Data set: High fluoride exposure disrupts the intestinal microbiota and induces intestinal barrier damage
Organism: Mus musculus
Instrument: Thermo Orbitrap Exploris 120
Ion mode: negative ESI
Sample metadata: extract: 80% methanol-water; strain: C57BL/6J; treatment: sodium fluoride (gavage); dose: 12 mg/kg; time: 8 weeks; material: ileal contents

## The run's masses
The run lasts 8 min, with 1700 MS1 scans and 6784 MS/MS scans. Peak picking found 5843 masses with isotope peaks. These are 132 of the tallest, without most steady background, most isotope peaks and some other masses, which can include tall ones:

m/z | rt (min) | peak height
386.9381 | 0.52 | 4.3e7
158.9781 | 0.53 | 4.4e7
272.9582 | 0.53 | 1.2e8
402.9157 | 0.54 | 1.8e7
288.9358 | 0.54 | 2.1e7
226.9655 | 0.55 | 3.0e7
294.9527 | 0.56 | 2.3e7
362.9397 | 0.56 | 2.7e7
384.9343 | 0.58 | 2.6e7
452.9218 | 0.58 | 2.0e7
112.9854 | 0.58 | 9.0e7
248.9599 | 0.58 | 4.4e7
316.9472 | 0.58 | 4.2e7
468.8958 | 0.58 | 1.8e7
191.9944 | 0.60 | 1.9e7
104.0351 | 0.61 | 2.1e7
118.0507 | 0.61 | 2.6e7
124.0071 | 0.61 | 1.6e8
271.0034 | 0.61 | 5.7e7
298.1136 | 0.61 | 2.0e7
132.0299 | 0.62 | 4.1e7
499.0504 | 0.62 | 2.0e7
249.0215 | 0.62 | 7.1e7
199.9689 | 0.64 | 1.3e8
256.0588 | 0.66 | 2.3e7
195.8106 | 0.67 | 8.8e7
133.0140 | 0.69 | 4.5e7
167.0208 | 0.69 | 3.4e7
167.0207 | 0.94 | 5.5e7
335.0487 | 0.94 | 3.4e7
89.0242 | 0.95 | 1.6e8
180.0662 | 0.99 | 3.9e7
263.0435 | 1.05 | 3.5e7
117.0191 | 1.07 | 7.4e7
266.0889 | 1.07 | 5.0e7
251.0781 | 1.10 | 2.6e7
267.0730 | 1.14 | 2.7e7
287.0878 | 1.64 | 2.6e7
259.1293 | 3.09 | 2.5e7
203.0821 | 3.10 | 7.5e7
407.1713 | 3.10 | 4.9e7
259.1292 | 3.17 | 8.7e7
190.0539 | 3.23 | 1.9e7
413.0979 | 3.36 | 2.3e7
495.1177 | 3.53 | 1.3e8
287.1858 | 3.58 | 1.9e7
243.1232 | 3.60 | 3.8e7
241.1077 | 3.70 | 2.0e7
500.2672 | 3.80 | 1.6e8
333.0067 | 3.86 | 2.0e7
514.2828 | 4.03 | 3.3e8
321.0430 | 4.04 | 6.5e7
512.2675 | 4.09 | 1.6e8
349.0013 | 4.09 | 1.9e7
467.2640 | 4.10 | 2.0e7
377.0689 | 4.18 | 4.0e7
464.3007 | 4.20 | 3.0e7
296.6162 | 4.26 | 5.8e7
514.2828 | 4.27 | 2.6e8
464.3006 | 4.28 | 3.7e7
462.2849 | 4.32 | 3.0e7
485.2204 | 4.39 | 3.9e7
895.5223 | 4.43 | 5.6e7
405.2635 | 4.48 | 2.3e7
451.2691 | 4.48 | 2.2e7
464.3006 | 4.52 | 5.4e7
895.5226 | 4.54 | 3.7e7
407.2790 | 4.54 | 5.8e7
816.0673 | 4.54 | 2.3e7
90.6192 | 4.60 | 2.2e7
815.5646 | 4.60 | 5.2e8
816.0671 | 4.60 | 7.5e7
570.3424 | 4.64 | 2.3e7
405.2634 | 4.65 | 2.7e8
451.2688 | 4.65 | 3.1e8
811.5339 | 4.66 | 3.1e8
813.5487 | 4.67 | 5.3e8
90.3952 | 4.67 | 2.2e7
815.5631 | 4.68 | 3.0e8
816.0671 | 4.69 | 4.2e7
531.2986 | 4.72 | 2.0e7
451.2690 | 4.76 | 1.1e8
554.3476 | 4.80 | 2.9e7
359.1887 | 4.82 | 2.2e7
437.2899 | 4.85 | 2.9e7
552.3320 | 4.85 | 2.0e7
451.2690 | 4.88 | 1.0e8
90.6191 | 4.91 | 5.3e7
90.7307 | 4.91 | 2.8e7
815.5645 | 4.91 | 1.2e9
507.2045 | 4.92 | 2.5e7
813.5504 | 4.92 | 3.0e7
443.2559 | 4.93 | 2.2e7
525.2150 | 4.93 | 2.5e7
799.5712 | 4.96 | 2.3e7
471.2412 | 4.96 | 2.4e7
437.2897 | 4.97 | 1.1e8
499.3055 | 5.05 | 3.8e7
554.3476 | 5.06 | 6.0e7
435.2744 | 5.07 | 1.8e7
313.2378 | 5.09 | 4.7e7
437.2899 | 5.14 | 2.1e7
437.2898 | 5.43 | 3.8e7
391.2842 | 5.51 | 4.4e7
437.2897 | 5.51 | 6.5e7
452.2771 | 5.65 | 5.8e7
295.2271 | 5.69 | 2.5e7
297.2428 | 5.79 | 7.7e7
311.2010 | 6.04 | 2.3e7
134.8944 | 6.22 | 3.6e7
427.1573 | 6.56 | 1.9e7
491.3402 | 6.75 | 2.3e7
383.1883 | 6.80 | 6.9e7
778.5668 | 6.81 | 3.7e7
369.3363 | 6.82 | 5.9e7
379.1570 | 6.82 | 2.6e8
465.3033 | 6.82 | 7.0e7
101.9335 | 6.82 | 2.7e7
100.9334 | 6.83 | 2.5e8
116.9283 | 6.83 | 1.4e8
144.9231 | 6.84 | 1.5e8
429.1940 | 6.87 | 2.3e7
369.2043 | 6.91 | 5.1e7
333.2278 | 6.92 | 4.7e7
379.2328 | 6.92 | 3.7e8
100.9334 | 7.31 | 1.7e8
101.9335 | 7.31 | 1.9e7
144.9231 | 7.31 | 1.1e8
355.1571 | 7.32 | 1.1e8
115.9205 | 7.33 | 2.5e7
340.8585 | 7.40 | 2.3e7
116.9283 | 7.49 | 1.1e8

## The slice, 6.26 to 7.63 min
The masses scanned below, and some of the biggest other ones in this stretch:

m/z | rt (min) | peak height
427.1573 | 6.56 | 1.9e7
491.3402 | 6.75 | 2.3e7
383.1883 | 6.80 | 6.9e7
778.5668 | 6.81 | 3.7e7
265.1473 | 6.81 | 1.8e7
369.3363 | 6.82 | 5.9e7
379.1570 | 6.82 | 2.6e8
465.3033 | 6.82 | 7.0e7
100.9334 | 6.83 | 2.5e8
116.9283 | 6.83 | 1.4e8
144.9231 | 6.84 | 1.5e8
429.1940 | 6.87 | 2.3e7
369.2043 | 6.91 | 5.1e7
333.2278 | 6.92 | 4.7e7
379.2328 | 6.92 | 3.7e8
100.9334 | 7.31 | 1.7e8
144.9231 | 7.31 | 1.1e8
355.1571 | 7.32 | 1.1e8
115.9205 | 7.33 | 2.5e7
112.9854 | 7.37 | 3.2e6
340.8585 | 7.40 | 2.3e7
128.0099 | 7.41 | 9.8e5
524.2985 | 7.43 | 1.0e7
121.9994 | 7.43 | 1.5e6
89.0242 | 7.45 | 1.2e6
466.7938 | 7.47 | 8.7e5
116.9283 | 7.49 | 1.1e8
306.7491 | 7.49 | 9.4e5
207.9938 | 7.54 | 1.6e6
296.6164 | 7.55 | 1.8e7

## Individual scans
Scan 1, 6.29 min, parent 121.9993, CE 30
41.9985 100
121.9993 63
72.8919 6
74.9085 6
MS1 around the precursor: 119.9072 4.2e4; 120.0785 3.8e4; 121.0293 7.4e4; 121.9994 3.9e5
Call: Ion formula probably C4N3O2-. A better scan would help confirm this.

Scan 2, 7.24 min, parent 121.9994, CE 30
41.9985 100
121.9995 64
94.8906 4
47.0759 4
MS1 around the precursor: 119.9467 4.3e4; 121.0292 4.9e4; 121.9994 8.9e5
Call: Ion formula probably C4N3O2-. A better scan would help confirm this.

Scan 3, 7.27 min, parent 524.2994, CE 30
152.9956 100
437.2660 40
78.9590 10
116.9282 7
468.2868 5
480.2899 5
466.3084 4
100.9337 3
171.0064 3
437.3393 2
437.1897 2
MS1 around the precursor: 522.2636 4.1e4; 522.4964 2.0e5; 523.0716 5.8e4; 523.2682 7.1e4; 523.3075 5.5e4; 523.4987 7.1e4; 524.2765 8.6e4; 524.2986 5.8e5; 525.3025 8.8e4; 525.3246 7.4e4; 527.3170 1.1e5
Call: Lipid LPS 18:0 (C24H48NO9P, [M-H]-); chains and positions are not fixed.
Peak formulas, by exact mass:
- 78.9590 O3P-
- 152.9956 C3H6O5P-
- 437.2660 C21H42O7P- loss of C3H5NO2

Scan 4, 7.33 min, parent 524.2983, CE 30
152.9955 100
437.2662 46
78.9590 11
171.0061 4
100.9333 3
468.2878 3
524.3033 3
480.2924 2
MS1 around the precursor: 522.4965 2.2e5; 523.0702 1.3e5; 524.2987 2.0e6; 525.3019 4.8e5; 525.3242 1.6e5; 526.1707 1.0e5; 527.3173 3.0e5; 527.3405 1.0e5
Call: LPS 18:0, C24H48NO9P, [M-H]- (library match).
Peak formulas, by exact mass:
- 78.9590 O3P-
- 152.9955 C3H6O5P-
- 171.0061 C3H8O6P-
- 437.2662 C21H42O7P- loss of C3H5NO2
- 524.3033 C24H47NO9P- (precursor)

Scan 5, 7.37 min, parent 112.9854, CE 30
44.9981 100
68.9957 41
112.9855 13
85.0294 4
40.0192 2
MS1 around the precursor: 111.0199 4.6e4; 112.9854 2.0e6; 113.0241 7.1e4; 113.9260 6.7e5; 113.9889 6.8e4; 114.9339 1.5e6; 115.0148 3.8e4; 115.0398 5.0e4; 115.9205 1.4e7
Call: Ion formula C2H2NaO4-; adduct and structure open. This ion alone may not settle the call.
Peak formulas, by exact mass:
- 44.9981 CHO2- loss of CHNaO2
- 68.9957 CH2NaO2- loss of CO2
- 112.9855 C2H2NaO4- (precursor)

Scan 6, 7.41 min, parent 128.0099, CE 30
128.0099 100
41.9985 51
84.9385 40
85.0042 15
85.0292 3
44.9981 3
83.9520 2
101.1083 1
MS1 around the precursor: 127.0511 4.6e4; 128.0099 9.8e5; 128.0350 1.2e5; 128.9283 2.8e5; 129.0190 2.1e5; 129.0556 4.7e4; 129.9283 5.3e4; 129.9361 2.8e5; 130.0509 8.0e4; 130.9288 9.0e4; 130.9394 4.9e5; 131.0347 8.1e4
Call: Ion formula C3H2N3O3-; adduct and structure open.
Peak formulas, by exact mass:
- 41.9985 CNO- loss of C2H2N2O2
- 44.9981 CHO2- loss of C2HN3O
- 85.0042 C2HN2O2- loss of HNCO
- 128.0099 C3H2N3O3- (precursor)

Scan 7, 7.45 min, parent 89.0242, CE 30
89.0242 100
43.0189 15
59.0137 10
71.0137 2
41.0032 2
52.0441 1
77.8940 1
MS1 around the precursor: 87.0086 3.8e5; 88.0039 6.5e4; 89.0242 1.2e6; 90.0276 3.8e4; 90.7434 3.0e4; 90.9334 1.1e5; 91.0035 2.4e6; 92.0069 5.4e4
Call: Ion formula C3H5O3-; adduct and structure open.
Peak formulas, by exact mass:
- 41.0032 C2HO- loss of CH4O2
- 43.0189 C2H3O- loss of CH2O2
- 59.0137 C2H3O2- loss of CH2O
- 71.0137 C3H3O2- loss of H2O
- 89.0242 C3H5O3- (precursor)

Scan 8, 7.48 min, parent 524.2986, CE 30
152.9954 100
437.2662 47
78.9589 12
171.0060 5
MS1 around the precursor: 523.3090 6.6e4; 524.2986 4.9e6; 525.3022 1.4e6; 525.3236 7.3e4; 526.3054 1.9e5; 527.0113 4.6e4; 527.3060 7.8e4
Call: [M-H]- of LPS 18:0, C24H48NO9P; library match, given at the level the spectrum supports. Compound class: lysophosphatidylserine.
Peak formulas, by exact mass:
- 78.9589 O3P-
- 152.9954 C3H6O5P-
- 171.0060 C3H8O6P-
- 437.2662 C21H42O7P- loss of C3H5NO2

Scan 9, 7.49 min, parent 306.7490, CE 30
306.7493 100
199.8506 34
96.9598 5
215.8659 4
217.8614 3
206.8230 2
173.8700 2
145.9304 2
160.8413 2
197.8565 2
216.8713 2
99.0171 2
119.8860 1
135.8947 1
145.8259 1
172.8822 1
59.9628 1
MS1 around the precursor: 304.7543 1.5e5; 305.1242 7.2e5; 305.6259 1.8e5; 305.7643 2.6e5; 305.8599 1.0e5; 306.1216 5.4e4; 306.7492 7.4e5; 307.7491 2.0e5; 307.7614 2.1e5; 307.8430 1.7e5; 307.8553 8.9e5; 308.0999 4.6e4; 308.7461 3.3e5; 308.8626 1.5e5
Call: Likely inorganic or metal-containing ion.

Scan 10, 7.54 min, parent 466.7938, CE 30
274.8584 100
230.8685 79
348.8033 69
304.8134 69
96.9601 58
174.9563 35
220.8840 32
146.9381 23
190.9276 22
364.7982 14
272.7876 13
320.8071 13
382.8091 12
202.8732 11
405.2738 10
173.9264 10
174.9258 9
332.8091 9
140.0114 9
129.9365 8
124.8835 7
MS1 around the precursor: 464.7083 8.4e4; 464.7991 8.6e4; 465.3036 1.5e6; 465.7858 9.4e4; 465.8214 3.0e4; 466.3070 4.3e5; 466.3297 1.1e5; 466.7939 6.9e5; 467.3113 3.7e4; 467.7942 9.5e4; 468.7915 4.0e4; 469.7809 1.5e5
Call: Likely inorganic or metal-containing ion.

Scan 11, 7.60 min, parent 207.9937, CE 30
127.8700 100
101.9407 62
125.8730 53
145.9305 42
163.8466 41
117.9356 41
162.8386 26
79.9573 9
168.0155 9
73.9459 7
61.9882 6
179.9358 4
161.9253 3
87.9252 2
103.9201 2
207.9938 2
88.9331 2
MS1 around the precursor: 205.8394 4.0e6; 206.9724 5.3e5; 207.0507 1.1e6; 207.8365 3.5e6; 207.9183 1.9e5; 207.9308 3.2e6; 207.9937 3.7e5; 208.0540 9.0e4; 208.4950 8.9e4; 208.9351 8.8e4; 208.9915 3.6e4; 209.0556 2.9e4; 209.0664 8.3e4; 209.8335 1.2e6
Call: Likely inorganic or metal-containing ion. The spectrum may be mixed.

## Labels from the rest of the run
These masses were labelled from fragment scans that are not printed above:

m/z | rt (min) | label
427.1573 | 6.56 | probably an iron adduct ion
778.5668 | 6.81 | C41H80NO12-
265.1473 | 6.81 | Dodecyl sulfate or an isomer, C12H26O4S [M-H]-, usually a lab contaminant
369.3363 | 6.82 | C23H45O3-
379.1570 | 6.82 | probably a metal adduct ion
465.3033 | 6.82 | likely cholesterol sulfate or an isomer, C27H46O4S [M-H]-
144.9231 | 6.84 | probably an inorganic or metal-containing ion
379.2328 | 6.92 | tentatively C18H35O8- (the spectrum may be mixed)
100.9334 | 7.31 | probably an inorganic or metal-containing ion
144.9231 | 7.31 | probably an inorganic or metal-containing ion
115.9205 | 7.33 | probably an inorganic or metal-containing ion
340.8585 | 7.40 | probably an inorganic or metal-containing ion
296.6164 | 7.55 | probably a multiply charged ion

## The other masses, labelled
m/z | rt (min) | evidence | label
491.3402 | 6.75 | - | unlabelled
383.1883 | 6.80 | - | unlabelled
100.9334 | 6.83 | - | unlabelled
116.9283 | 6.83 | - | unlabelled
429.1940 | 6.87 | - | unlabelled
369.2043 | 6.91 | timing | probably [M+Cl]- of the molecule that gives 379.2328 (tentatively C17H34O6)
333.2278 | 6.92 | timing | probably [M-H]- of the molecule that gives 379.2328 (tentatively C17H34O6)
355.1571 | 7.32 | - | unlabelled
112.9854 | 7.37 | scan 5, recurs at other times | probably C2H2NaO4- (perhaps background, or a peak's tail)
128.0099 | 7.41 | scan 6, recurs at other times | C3H2N3O3- (perhaps background, or a peak's tail)
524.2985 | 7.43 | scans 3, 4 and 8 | LPS 18:0, C24H48NO9P [M-H]-
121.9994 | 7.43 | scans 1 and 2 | tentatively C4N3O2-
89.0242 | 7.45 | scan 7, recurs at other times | C3H5O3- (perhaps background, or a peak's tail)
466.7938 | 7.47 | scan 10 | probably an inorganic or metal-containing ion
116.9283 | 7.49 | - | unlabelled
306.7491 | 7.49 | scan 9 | probably an inorganic or metal-containing ion
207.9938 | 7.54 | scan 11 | probably an inorganic or metal-containing ion

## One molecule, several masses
- At 6.92 min, 3 masses probably come from one molecule, C17H34O6: 379.2328 [M+HCOO]-, 333.2278 [M-H]- and 369.2043 [M+Cl]-.